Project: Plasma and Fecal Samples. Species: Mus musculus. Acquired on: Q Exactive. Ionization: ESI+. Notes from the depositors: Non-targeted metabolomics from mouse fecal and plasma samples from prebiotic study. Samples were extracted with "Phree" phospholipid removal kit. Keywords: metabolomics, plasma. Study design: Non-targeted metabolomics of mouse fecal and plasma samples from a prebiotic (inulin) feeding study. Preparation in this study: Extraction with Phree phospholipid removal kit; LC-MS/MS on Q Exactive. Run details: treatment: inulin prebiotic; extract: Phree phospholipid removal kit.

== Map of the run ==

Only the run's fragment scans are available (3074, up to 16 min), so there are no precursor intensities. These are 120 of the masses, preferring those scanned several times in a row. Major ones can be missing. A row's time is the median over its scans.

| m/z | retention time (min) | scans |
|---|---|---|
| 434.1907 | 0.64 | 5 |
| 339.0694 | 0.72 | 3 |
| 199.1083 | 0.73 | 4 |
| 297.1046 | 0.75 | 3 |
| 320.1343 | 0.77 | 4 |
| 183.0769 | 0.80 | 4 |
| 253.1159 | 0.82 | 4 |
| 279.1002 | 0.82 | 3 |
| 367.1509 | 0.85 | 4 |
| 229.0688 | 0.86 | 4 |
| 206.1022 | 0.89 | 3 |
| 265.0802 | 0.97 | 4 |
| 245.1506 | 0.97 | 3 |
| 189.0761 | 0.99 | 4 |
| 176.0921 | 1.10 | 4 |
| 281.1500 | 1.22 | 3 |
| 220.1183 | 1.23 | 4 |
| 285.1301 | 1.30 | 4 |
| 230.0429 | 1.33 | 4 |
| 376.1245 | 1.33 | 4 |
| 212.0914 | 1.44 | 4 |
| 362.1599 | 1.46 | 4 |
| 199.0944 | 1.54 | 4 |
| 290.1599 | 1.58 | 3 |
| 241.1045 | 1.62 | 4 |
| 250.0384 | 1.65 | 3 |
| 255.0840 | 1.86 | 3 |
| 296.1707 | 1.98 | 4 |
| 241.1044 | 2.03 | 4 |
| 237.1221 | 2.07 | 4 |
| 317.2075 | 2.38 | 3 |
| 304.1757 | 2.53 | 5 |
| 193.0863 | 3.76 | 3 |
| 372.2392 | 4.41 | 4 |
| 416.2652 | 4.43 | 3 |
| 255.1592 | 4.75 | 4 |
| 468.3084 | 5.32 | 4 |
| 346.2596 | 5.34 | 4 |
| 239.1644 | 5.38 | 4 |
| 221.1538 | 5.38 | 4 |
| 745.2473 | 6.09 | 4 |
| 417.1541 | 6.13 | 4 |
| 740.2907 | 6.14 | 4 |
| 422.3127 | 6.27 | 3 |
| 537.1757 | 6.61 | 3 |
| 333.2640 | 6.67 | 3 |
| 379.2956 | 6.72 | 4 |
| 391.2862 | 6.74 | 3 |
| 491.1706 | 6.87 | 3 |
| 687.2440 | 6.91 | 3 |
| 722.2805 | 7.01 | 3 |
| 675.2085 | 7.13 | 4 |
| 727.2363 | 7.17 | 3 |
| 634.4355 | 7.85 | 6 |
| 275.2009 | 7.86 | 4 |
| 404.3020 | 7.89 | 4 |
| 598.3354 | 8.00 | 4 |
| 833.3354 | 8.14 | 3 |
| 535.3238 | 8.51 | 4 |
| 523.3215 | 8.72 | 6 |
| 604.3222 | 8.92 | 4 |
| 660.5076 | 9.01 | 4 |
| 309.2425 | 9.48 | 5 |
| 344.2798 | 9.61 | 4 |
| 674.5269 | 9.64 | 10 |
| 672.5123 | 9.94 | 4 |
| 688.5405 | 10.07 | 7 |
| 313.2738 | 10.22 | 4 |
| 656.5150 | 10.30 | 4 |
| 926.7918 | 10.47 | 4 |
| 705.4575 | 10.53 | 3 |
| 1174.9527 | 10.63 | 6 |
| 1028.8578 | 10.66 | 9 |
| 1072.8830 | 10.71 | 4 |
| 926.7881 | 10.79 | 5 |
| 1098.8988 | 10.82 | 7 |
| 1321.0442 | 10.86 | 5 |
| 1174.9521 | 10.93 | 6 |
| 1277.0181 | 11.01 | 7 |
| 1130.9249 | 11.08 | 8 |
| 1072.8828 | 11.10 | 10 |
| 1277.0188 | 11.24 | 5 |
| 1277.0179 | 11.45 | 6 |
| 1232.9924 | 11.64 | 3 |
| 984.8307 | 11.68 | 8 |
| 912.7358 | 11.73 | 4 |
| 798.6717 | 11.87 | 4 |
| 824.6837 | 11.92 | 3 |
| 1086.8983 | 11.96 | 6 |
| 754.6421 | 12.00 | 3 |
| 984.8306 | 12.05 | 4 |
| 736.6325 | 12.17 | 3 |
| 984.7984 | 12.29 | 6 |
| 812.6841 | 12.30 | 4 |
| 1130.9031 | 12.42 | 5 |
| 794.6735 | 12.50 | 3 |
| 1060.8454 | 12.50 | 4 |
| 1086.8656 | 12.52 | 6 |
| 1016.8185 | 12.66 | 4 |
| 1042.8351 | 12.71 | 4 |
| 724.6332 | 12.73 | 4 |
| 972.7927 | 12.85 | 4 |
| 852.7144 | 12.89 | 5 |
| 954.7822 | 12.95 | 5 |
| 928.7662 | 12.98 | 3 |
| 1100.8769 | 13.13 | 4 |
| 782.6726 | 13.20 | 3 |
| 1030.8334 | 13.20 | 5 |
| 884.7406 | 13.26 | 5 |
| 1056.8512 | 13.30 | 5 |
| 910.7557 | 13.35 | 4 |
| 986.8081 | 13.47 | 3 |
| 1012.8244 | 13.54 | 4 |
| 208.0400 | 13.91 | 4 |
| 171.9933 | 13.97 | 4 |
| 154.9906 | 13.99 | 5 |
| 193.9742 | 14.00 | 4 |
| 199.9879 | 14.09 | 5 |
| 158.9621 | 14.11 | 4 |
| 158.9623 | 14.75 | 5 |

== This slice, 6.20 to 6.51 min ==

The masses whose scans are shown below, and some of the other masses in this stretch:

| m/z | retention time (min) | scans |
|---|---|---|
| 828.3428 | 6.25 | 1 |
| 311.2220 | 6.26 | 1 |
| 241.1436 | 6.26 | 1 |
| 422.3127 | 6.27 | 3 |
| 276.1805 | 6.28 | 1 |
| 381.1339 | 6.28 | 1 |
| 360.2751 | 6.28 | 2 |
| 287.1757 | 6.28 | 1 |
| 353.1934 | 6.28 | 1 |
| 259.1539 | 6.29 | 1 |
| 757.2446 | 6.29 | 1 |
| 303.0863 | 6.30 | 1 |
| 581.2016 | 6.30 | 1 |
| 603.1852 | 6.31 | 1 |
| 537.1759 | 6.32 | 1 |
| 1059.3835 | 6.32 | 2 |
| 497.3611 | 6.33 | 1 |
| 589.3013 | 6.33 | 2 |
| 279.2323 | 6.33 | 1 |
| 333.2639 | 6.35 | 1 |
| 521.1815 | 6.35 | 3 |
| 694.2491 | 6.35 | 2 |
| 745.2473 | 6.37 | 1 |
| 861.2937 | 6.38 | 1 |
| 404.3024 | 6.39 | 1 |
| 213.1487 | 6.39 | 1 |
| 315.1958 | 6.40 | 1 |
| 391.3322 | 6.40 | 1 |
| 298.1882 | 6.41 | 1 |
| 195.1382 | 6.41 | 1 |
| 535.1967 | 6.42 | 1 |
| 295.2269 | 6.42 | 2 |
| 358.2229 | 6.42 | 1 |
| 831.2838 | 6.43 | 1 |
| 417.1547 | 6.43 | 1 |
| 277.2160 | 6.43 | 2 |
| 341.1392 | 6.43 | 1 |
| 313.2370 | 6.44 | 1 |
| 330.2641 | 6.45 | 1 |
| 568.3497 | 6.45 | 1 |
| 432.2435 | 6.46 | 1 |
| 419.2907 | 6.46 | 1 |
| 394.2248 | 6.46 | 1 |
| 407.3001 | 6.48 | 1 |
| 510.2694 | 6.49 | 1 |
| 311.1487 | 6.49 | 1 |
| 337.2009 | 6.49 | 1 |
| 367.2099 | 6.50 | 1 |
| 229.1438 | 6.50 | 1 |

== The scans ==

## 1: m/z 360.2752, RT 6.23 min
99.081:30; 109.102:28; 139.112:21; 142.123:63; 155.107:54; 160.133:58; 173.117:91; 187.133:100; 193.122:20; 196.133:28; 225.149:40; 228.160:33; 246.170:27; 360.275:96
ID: Ion C19H38NO5+, likely [M+H]+ of C19H37NO5; structure open. Confidence 0.88.
Peaks: 99.081: C6H11O+; 109.102: C8H13+; 139.112: C9H15O+; 142.123: C8H16NO+; 155.107: C9H15O2+; 160.133: C8H18NO2+; 173.117: C9H17O3+; 187.133: C10H19O3+; 193.122: C12H17O2+; 196.133: C11H18NO2+; 228.160: C12H22NO3+; 246.170: C12H24NO4+; 360.275: C19H38NO5+ (precursor)

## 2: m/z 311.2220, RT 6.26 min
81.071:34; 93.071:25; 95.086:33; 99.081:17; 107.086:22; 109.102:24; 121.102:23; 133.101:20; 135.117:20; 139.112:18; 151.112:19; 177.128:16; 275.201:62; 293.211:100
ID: The ion is C18H31O4+. Confidence 1.00.
Peaks: 81.071: C6H9+; 93.071: C7H9+; 95.086: C7H11+; 99.081: C6H11O+; 107.086: C8H11+; 109.102: C8H13+; 121.102: C9H13+; 133.101: C10H13+; 135.117: C10H15+; 139.112: C9H15O+; 151.112: C10H15O+; 177.128: C12H17O+; 275.201: C18H27O2+ (loss of 2 H2O); 293.211: C18H29O3+ (loss of H2O)

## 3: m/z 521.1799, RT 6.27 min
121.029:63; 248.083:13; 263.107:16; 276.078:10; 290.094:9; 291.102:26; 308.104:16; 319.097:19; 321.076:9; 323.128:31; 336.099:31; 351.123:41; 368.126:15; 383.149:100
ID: The ion is C29H29O9+. Confidence 0.93.
Peaks: 121.029: C7H5O2+; 248.083: C17H12O2+•; 263.107: C18H15O2+; 276.078: C18H12O3+•; 291.102: C19H15O3+; 308.104: C19H16O4+•; 319.097: C20H15O4+; 321.076: C19H13O5+; 323.128: C20H19O4+; 336.099: C20H16O5+•; 351.123: C21H19O5+; 368.126: C21H20O6+•; 383.149: C22H23O6+

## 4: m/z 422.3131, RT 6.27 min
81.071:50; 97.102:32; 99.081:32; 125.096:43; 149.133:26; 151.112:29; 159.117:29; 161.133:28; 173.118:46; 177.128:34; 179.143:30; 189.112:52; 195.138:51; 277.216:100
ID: Likely the lipid MG 18:1;O3 (C21H40O7, [M+NH4]+). Confidence 0.83.
Peaks: 81.071: C6H9+; 97.102: C7H13+; 99.081: C6H11O+; 125.096: C8H13O+; 149.133: C11H17+; 151.112: C10H15O+; 159.117: C12H15+; 161.133: C12H17+; 173.118: C9H17O3+; 177.128: C12H17O+; 179.143: C12H19O+; 189.112: C9H17O4+; 195.138: C12H19O2+; 277.216: C18H29O2+

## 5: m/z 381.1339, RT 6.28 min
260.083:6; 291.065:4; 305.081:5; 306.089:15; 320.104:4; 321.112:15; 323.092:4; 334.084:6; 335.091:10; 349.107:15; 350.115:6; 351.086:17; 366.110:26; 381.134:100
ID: The ion is C22H21O6+. Confidence 0.99.
Peaks: 260.083: C18H12O2+•; 291.065: C18H11O4+ (loss of C4H10O2); 305.081: C19H13O4+ (loss of C3H8O2); 306.089: C19H14O4+•; 320.104: C20H16O4+•; 321.112: C20H17O4+ (loss of C2H4O2); 323.092: C19H15O5+ (loss of C3H6O); 334.084: C20H14O5+•; 335.091: C20H15O5+ (loss of C2H6O); 349.107: C21H17O5+ (loss of CH4O); 350.115: C21H18O5+•; 351.086: C20H15O6+ (loss of C2H6); 366.110: C21H18O6+•; 381.134: C22H21O6+ (precursor)

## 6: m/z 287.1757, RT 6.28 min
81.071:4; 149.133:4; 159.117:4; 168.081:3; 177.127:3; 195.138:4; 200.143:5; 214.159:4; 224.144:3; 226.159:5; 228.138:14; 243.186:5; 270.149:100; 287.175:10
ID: Ion C17H23N2O2+, likely [M+H]+ of C17H22N2O2; structure open. Confidence 0.93.
Peaks: 200.143: C14H18N+ (loss of C3H5NO2); 214.159: C15H20N+ (loss of C2H3NO2); 226.159: C16H20N+ (loss of CH3NO2); 228.138: C15H18NO+ (loss of C2H5NO); 243.186: C16H23N2+ (loss of CO2); 270.149: C17H20NO2+ (loss of NH3); 287.175: C17H23N2O2+ (precursor)

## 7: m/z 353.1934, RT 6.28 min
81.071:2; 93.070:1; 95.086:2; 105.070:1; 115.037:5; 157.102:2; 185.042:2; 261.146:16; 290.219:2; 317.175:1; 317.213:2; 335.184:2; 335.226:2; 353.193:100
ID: Best ion formula, uncertain: C17H30NaO6+. Confidence 0.80.
Peaks: 81.071: C6H9+; 93.070: C7H9+; 95.086: C7H11+; 105.070: C8H9+; 115.037: C3H8NaO3+; 157.102: C12H13+; 185.042: C6H10NaO5+; 261.146: C14H22NaO3+ (loss of C3H8O3); 335.184: C17H28NaO5+ (loss of H2O); 353.193: C17H30NaO6+ (precursor)

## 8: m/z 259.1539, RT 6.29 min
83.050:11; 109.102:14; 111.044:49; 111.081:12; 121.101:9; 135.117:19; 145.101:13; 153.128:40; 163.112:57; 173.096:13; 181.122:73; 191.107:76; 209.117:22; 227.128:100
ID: Ion C13H23O5+, likely [M+H]+ of C13H22O5; structure open. Confidence 1.00.
Peaks: 83.050: C5H7O+; 109.102: C8H13+; 111.044: C6H7O2+; 111.081: C7H11O+; 121.101: C9H13+; 135.117: C10H15+; 145.101: C11H13+; 153.128: C10H17O+; 163.112: C11H15O+; 173.096: C12H13O+; 181.122: C11H17O2+ (loss of C2H6O3); 191.107: C12H15O2+; 209.117: C12H17O3+; 227.128: C12H19O4+ (loss of CH4O)

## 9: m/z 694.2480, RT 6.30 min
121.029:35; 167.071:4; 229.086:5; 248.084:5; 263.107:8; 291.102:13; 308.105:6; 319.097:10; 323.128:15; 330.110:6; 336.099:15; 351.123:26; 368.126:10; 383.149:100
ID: Ion C36H40NO13+, likely [M+NH4]+ of C36H36O13; structure open. Confidence 0.91.
Peaks: 121.029: C7H5O2+; 167.071: C9H11O3+; 229.086: C14H13O3+; 263.107: C18H15O2+; 291.102: C19H15O3+; 319.097: C20H15O4+; 323.128: C20H19O4+; 336.099: C20H16O5+•; 351.123: C21H19O5+; 383.149: C22H23O6+

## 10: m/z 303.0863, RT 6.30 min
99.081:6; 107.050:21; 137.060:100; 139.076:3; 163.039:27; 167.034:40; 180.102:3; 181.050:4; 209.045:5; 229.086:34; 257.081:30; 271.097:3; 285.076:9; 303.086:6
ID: Ion C16H15O6+, likely [M+H]+ of C16H14O6; structure open. Confidence 0.97.
Peaks: 107.050: C7H7O+; 137.060: C8H9O2+; 163.039: C9H7O3+; 167.034: C8H7O4+; 209.045: C10H9O5+ (loss of C6H6O); 229.086: C14H13O3+ (loss of C2H2O3); 257.081: C15H13O4+ (loss of CH2O2); 285.076: C16H13O5+ (loss of H2O); 303.086: C16H15O6+ (precursor)

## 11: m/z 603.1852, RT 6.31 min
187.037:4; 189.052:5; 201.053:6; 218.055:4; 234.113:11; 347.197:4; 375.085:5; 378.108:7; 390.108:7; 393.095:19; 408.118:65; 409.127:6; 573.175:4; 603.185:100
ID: Ion C31H32NaO11+, likely [M+Na]+ of C31H32O11; structure open. Confidence 0.97.
Chance of each structure for C31H32O11 [M+Na]+: COc1cc(C(=O)C(CO)Oc2c(OC)cc(C3Oc4c(OC)cc(C=CC=O)cc4C3CO)cc2OC)ccc1O (in silico): 16%; other: 84%
Peaks: 187.037: C9H8NaO3+; 189.052: C9H10NaO3+; 201.053: C10H10NaO3+; 375.085: C20H16NaO6+; 378.108: C20H19NaO6+•; 390.108: C21H19NaO6+•; 393.095: C20H18NaO7+; 408.118: C21H21NaO7+•; 409.127: C21H22NaO7+; 573.175: C30H30NaO10+ (loss of CH2O); 603.185: C31H32NaO11+ (precursor)

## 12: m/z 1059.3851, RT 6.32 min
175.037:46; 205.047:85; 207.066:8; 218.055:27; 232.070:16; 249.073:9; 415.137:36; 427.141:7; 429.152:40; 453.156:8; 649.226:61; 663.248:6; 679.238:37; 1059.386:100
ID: Best ion formula, uncertain: C53H64NaO21+. Confidence 0.58.
Chance of each structure for C53H64O21 [M+Na]+: COc1cc(C(O)C(CO)Oc2ccc(C(O)C(CO)Oc3c(OC)cc(C4OCC5C(c6cc(OC)c(OC(CO)C(O)c7cc(OC)c(O)c(OC)c7)c(OC)c6)OCC45)cc3OC)cc2OC)ccc1O (in silico): 6%; COc1cc(C(O)C(CO)Oc2c(OC)cc(C(O)C(CO)Oc3c(OC)cc(C4OCC5C(c6cc(OC)c(OC(CO)C(O)c7ccc(O)c(OC)c7)c(OC)c6)OCC45)cc3OC)cc2OC)ccc1O (in silico): 5%; other: 89%
Peaks: 175.037: C8H8NaO3+; 205.047: C9H10NaO4+; 207.066: C11H11O4+; 218.055: C10H11NaO4+•; 232.070: C11H13NaO4+•; 249.073: C11H14NaO5+; 415.137: C20H24NaO8+; 427.141: C23H23O8+; 429.152: C21H26NaO8+; 453.156: C25H25O8+; 649.226: C33H38NaO12+; 1059.386: C53H64NaO21+ (precursor)

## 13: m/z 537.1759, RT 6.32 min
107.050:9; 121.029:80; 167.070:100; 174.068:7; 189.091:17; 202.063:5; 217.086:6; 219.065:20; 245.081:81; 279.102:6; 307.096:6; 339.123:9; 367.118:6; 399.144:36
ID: Ion C29H29O10+, likely [M+H]+ of C29H28O10; structure open. Confidence 0.71.
Peaks: 107.050: C7H7O+; 121.029: C7H5O2+; 167.070: C9H11O3+; 189.091: C12H13O2+; 217.086: C13H13O3+; 219.065: C12H11O4+; 245.081: C14H13O4+; 279.102: C18H15O3+; 307.096: C19H15O4+; 339.123: C20H19O5+; 367.118: C21H19O6+; 399.144: C22H23O7+

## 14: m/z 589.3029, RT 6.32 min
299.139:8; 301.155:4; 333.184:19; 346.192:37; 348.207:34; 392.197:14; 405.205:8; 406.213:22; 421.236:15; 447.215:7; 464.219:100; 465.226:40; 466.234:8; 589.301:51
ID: Ion C33H41N4O6+, likely [M+H]+ of C33H40N4O6; structure open. Confidence 0.85. Class: Tetrapyrroles and derivatives.
Chance of each structure for C33H40N4O6 [M+H]+: CC=C1C(=CC2=NC(=Cc3[nH]c(CC4NC(=O)C(CC)=C4C)c(C)c3CCC(=O)O)C(CCC(=O)O)=C2C)NC(=O)C1C (in silico): 10%; other: 90%
Peaks: 299.139: C17H19N2O3+; 301.155: C17H21N2O3+; 333.184: C21H23N3O+•; 346.192: C22H24N3O+; 348.207: C22H26N3O+; 392.197: C23H26N3O3+; 406.213: C24H28N3O3+; 464.219: C26H30N3O5+; 466.234: C26H32N3O5+; 589.301: C33H41N4O6+ (precursor)

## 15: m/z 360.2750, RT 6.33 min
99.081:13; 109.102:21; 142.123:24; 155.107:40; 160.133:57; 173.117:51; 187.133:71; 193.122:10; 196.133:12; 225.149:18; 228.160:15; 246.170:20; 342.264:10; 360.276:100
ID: Ion C19H38NO5+, likely [M+H]+ of C19H37NO5; structure open. Confidence 0.88.
Peaks: 99.081: C6H11O+; 109.102: C8H13+; 142.123: C8H16NO+; 155.107: C9H15O2+; 160.133: C8H18NO2+; 173.117: C9H17O3+; 187.133: C10H19O3+; 193.122: C12H17O2+; 196.133: C11H18NO2+; 228.160: C12H22NO3+; 246.170: C12H24NO4+; 342.264: C19H36NO4+ (loss of H2O); 360.276: C19H38NO5+ (precursor)

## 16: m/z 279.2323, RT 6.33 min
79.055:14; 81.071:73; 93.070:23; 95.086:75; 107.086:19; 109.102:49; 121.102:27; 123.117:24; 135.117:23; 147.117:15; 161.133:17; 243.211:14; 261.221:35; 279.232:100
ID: The ion is C18H31O2+. Confidence 1.00. Class: Fatty Acyls.
Peaks: 79.055: C6H7+; 81.071: C6H9+; 93.070: C7H9+; 95.086: C7H11+; 107.086: C8H11+; 109.102: C8H13+; 121.102: C9H13+; 123.117: C9H15+; 135.117: C10H15+; 147.117: C11H15+; 161.133: C12H17+; 243.211: C18H27+ (loss of 2 H2O); 261.221: C18H29O+ (loss of H2O); 279.232: C18H31O2+ (precursor)

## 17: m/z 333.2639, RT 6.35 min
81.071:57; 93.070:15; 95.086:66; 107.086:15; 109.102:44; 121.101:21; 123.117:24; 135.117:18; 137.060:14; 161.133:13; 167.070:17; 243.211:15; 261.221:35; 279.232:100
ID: Ion C18H37O5+, likely [M+H]+ of C18H36O5; structure open. Confidence 1.00. Class: Fatty Acyls.
Peaks: 81.071: C6H9+; 93.070: C7H9+; 95.086: C7H11+; 107.086: C8H11+; 109.102: C8H13+; 121.101: C9H13+; 123.117: C9H15+; 135.117: C10H15+; 137.060: C8H9O2+; 161.133: C12H17+; 243.211: C18H27+; 261.221: C18H29O+; 279.232: C18H31O2+ (loss of 3 H2O)

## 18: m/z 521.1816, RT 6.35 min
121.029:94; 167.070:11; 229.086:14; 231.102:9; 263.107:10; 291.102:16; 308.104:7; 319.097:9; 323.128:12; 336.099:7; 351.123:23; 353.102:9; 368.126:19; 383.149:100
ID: Ion C29H29O9+, likely [M+H]+ of C29H28O9; structure open. Confidence 0.71.
Peaks: 121.029: C7H5O2+; 167.070: C9H11O3+; 229.086: C14H13O3+; 231.102: C14H15O3+; 263.107: C18H15O2+; 291.102: C19H15O3+; 319.097: C20H15O4+; 323.128: C20H19O4+; 351.123: C21H19O5+; 353.102: C20H17O6+; 368.126: C21H20O6+•; 383.149: C22H23O6+

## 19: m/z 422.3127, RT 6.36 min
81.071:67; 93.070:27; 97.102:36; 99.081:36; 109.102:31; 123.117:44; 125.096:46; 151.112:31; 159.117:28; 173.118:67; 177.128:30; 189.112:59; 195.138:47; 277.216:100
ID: Likely the lipid MG 18:1;O3 (C21H40O7, [M+NH4]+). Confidence 0.83.
Peaks: 81.071: C6H9+; 93.070: C7H9+; 97.102: C7H13+; 99.081: C6H11O+; 109.102: C8H13+; 123.117: C9H15+; 125.096: C8H13O+; 151.112: C10H15O+; 159.117: C12H15+; 173.118: C9H17O3+; 177.128: C12H17O+; 189.112: C9H17O4+; 195.138: C12H19O2+; 277.216: C18H29O2+

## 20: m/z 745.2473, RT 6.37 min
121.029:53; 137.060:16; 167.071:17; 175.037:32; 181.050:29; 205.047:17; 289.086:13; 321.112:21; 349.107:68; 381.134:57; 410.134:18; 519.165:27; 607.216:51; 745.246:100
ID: Candidate ion formulas, none certain: C33H46O17P+ 0.29; C38H42NaO14+ 0.09.

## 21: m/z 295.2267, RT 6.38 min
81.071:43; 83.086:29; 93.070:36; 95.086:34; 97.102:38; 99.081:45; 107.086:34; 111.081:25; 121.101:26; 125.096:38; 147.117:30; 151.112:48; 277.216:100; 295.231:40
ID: The ion is C18H31O3+. Confidence 0.99.
Peaks: 81.071: C6H9+; 83.086: C6H11+; 93.070: C7H9+; 95.086: C7H11+; 97.102: C7H13+; 99.081: C6H11O+; 107.086: C8H11+; 111.081: C7H11O+; 121.101: C9H13+; 125.096: C8H13O+; 147.117: C11H15+; 151.112: C10H15O+; 277.216: C18H29O2+ (loss of H2O); 295.231: C18H31O3+ (precursor)

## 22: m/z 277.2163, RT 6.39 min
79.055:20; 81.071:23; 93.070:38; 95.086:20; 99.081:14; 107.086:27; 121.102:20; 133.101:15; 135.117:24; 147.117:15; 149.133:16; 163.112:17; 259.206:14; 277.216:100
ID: The ion is C18H29O2+. Confidence 1.00.
Peaks: 79.055: C6H7+; 81.071: C6H9+; 93.070: C7H9+; 95.086: C7H11+; 99.081: C6H11O+; 107.086: C8H11+; 121.102: C9H13+; 133.101: C10H13+; 135.117: C10H15+; 147.117: C11H15+; 149.133: C11H17+; 163.112: C11H15O+; 259.206: C18H27O+ (loss of H2O); 277.216: C18H29O2+ (precursor)

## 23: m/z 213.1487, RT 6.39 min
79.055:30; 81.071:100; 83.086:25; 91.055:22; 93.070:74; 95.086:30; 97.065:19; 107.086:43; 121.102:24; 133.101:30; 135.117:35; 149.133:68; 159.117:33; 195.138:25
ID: The ion is C12H21O3+. Confidence 1.00.
Peaks: 79.055: C6H7+; 81.071: C6H9+; 83.086: C6H11+; 91.055: C7H7+; 93.070: C7H9+; 95.086: C7H11+; 97.065: C6H9O+; 107.086: C8H11+; 121.102: C9H13+ (loss of C3H8O3); 133.101: C10H13+; 135.117: C10H15+ (loss of C2H6O3); 149.133: C11H17+ (loss of CH2O2 + H2O); 159.117: C12H15+ (loss of 3 H2O); 195.138: C12H19O2+ (loss of H2O)

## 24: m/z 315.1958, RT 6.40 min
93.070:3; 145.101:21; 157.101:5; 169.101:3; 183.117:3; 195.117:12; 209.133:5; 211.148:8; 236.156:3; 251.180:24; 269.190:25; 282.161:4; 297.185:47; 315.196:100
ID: The ion is C20H27O3+. Confidence 1.00. Class: Prenol lipids.
Chance of each structure: CC(C)(O)c1ccc2c(c1)C(O)CC1C(C)(C(=O)O)CCCC21C as [M+H-H2O]+: 27%; 15-Hydroxy-6-en-dehydroabietic acid, CC(C)(O)c1ccc2c(c1)C=CC1C(C)(C(=O)O)CCCC21C as [M+H]+: 4%; CC(C)(O)c1ccc2c(c1)CCC1C(C)(C(=O)O)CCC(O)C21C as [M+H-H2O]+: 3%; other: 66%
Peaks: 93.070: C7H9+; 145.101: C11H13+; 157.101: C12H13+; 169.101: C13H13+; 183.117: C14H15+; 195.117: C15H15+; 209.133: C16H17+; 211.148: C16H19+; 251.180: C19H23+ (loss of CH2O2 + H2O); 269.190: C19H25O+ (loss of CH2O2); 297.185: C20H25O2+ (loss of H2O); 315.196: C20H27O3+ (precursor)

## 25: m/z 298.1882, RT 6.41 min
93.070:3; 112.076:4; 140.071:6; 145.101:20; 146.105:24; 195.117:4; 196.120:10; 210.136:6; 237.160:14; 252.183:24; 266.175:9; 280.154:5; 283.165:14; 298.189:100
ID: Mass differences fit CH2O2 to 252.183. Small ions: 145.101 C11H13+, 112.076 C6H10NO+, 93.070 C7H9+.

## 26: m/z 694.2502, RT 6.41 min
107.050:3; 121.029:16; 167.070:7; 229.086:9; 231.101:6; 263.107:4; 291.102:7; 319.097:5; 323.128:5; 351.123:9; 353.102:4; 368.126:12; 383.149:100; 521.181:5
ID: Ion C36H40NO13+, likely [M+NH4]+ of C36H36O13; structure open. Confidence 0.93.
Peaks: 121.029: C7H5O2+; 167.070: C9H11O3+; 229.086: C14H13O3+; 231.101: C14H15O3+; 291.102: C19H15O3+; 319.097: C20H15O4+; 323.128: C20H19O4+; 351.123: C21H19O5+; 368.126: C21H20O6+•; 383.149: C22H23O6+; 521.181: C29H29O9+

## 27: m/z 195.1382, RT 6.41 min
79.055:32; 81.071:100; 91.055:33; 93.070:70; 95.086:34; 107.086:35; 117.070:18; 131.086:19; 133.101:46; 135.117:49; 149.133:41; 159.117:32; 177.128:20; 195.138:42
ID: The ion is C12H19O2+. Confidence 1.00.
Peaks: 79.055: C6H7+; 81.071: C6H9+; 91.055: C7H7+; 93.070: C7H9+; 95.086: C7H11+; 107.086: C8H11+ (loss of C4H8O2); 117.070: C9H9+; 131.086: C10H11+; 133.101: C10H13+ (loss of C2H6O2); 135.117: C10H15+ (loss of C2H4O2); 149.133: C11H17+ (loss of CH2O2); 159.117: C12H15+ (loss of 2 H2O); 177.128: C12H17O+ (loss of H2O); 195.138: C12H19O2+ (precursor)

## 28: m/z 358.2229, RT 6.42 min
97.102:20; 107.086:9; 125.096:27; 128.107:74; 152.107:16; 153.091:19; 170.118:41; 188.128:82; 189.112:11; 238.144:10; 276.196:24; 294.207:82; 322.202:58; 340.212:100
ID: The ion is C18H32NO6+. Confidence 0.99.
Peaks: 97.102: C7H13+; 107.086: C8H11+; 125.096: C8H13O+; 128.107: C7H14NO+; 152.107: C9H14NO+; 153.091: C9H13O2+; 170.118: C9H16NO2+; 188.128: C9H18NO3+; 189.112: C9H17O4+; 238.144: C13H20NO3+; 276.196: C17H26NO2+; 294.207: C17H28NO3+ (loss of CH2O2 + H2O); 322.202: C18H28NO4+ (loss of 2 H2O); 340.212: C18H30NO5+ (loss of H2O)

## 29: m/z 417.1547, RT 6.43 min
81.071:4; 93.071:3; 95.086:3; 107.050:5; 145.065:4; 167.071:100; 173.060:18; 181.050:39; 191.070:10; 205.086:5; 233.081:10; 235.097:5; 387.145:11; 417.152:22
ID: [M+H-H2O]+ of C22H26O9; best candidate, uncertain: Ciwujiatone, COc1cc(C(=O)C2COC(c3cc(OC)c(O)c(OC)c3)C2CO)cc(OC)c1O. Confidence 0.57. Class: Furanoid lignans.
Chance of each structure for C22H26O9 [M+H-H2O]+: Ciwujiatone, COc1cc(C(=O)C2COC(c3cc(OC)c(O)c(OC)c3)C2CO)cc(OC)c1O: 57%; COc1cc(C2OCC3C2COC3(O)c2cc(OC)c(O)c(OC)c2)cc(OC)c1O (in silico): 3%; other: 40%
Peaks: 107.050: C7H7O+; 167.071: C9H11O3+; 173.060: C11H9O2+; 181.050: C9H9O4+; 191.070: C11H11O3+; 205.086: C12H13O3+; 233.081: C13H13O4+; 235.097: C13H15O4+; 387.145: C21H23O7+ (loss of CH2O); 417.152: C22H25O8+ (precursor)

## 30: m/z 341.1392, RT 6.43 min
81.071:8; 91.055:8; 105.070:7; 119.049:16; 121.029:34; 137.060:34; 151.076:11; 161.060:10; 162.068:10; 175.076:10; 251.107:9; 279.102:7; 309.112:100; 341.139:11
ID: The ion is C20H21O5+. Confidence 0.99.
Peaks: 81.071: C6H9+; 91.055: C7H7+; 105.070: C8H9+; 119.049: C8H7O+; 121.029: C7H5O2+; 137.060: C8H9O2+; 151.076: C9H11O2+; 161.060: C10H9O2+; 175.076: C11H11O2+; 251.107: C17H15O2+ (loss of C3H6O3); 279.102: C18H15O3+ (loss of C2H6O2); 309.112: C19H17O4+ (loss of CH4O); 341.139: C20H21O5+ (precursor)

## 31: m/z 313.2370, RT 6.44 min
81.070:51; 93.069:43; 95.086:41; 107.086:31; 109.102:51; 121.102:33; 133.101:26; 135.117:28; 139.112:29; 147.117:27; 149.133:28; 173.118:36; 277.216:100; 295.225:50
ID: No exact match. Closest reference: FA 18:2;O3 ([M+H-H2O]+ 311.2217), shifted by +2.0157 (+H2). (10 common, 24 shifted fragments) That gives C18H33O4+. Most simply two more hydrogens (a reduced form), position undetermined. The scaffold is a hypothesis.
Peaks: 81.070: C6H9+; 93.069: C7H9+; 95.086: C7H11+; 107.086: C8H11+; 109.102: C8H13+; 121.102: C9H13+; 133.101: C10H13+; 135.117: C10H15+; 139.112: C9H15O+; 147.117: C11H15+; 149.133: C11H17+; 277.216: C18H29O2+ (loss of 2 H2O)

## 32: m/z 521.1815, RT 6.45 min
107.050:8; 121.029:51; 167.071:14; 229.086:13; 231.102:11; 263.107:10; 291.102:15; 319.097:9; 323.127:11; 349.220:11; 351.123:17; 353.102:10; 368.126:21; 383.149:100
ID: Ion C29H29O9+, likely [M+H]+ of C29H28O9; structure open. Confidence 0.70.
Peaks: 107.050: C7H7O+; 121.029: C7H5O2+; 167.071: C9H11O3+; 229.086: C14H13O3+; 231.102: C14H15O3+; 263.107: C18H15O2+; 291.102: C19H15O3+; 319.097: C20H15O4+; 323.127: C20H19O4+; 351.123: C21H19O5+; 353.102: C20H17O6+; 368.126: C21H20O6+•; 383.149: C22H23O6+

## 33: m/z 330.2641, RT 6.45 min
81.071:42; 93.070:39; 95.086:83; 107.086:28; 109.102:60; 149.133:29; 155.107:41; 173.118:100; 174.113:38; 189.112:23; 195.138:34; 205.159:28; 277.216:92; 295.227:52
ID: The ion is C18H36NO4+. Confidence 1.00.
Peaks: 81.071: C6H9+; 93.070: C7H9+; 95.086: C7H11+; 107.086: C8H11+; 109.102: C8H13+; 149.133: C11H17+; 155.107: C9H15O2+; 173.118: C9H17O3+; 174.113: C8H16NO3+; 189.112: C9H17O4+; 277.216: C18H29O2+ (loss of 2 H2O + NH3); 295.227: C18H31O3+ (loss of H2O + NH3)

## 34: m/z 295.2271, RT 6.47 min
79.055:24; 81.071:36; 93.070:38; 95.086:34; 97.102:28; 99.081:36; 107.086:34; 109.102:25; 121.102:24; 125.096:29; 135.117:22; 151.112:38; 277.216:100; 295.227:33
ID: The ion is C18H31O3+. Confidence 1.00. Class: Fatty Acyls.
Peaks: 79.055: C6H7+; 81.071: C6H9+; 93.070: C7H9+; 95.086: C7H11+; 97.102: C7H13+; 99.081: C6H11O+; 107.086: C8H11+; 109.102: C8H13+; 121.102: C9H13+; 125.096: C8H13O+; 135.117: C10H15+; 151.112: C10H15O+; 277.216: C18H29O2+ (loss of H2O); 295.227: C18H31O3+ (precursor)

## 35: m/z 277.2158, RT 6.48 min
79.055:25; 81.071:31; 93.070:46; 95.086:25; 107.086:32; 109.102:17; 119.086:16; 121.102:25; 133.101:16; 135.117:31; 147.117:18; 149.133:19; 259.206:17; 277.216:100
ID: The ion is C18H29O2+. Confidence 1.00.
Peaks: 79.055: C6H7+; 81.071: C6H9+; 93.070: C7H9+; 95.086: C7H11+; 107.086: C8H11+; 109.102: C8H13+; 119.086: C9H11+; 121.102: C9H13+; 133.101: C10H13+; 135.117: C10H15+; 147.117: C11H15+; 149.133: C11H17+; 259.206: C18H27O+ (loss of H2O); 277.216: C18H29O2+ (precursor)

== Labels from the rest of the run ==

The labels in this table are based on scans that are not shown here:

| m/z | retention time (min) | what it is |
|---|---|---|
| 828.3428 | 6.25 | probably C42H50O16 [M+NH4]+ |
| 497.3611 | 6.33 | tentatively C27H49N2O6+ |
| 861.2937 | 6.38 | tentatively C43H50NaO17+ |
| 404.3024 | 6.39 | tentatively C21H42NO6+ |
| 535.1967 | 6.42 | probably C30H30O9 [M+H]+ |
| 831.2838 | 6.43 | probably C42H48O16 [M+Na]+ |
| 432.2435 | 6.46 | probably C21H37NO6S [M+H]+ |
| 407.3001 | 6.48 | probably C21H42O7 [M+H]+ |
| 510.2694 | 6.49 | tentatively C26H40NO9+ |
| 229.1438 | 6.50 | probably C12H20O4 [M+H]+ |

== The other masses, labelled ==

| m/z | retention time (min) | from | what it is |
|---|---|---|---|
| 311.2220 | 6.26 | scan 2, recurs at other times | C18H31O4+ (perhaps background, or a peak's tail) |
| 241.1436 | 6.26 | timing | probably [M+H-H2O]+ of the molecule that gives 259.1539 (C13H22O5) |
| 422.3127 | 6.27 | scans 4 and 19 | likely MG 18:1;O3, C21H40O7 [M+NH4]+ |
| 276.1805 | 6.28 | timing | probably [M+NH4]+ of the molecule that gives 259.1539 (C13H22O5) |
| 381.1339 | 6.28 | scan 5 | C22H21O6+ |
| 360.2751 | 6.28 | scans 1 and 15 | probably C19H37NO5 [M+H]+ |
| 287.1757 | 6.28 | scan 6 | probably C17H22N2O2 [M+H]+ |
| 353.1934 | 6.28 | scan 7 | tentatively C17H30NaO6+ |
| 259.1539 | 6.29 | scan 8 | probably C13H22O5 [M+H]+ |
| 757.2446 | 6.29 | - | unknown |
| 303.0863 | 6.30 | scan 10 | probably C16H14O6 [M+H]+ |
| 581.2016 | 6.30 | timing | probably [M+H]+ of the molecule that gives 603.1852 (C31H32O11) |
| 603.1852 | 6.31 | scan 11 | probably C31H32O11 [M+Na]+ |
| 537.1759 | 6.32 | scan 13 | probably C29H28O10 [M+H]+ |
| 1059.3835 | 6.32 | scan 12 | tentatively C53H64NaO21+ |
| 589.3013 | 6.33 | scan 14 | probably C33H40N4O6 [M+H]+ |
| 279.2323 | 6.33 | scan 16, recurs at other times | C18H31O2+ (perhaps background, or a peak's tail) |
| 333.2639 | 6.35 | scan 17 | probably C18H36O5 [M+H]+ |
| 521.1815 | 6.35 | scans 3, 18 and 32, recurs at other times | probably C29H28O9 [M+H]+ (perhaps background, or a peak's tail) |
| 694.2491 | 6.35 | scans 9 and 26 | probably C36H36O13 [M+NH4]+ |
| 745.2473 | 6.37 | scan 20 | unknown |
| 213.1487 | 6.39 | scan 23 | C12H21O3+ |
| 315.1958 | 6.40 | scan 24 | C20H27O3+ |
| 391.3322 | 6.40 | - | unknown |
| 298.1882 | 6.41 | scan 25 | unknown |
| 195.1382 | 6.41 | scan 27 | C12H19O2+ |
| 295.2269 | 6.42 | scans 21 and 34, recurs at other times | C18H31O3+ (perhaps background, or a peak's tail) |
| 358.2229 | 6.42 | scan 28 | C18H32NO6+ |
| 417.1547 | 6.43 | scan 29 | tentatively Ciwujiatone, C22H26O9 [M+H-H2O]+ |
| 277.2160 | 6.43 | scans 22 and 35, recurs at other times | C18H29O2+ (perhaps background, or a peak's tail) |
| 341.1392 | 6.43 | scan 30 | C20H21O5+ |
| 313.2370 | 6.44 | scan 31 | C18H33O4+ |
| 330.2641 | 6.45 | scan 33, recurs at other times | C18H36NO4+ (perhaps background, or a peak's tail) |
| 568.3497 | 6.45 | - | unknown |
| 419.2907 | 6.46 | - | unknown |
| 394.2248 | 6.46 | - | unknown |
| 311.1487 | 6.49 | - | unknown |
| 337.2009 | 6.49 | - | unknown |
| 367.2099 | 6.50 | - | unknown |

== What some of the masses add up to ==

- At 6.29 min, 3 masses probably come from one molecule, C13H22O5: 259.1539 [M+H]+, 276.1805 [M+NH4]+ and 241.1436 [M+H-H2O]+.
- At 6.31 min, 2 masses probably come from one molecule, C31H32O11: 603.1852 [M+Na]+ and 581.2016 [M+H]+.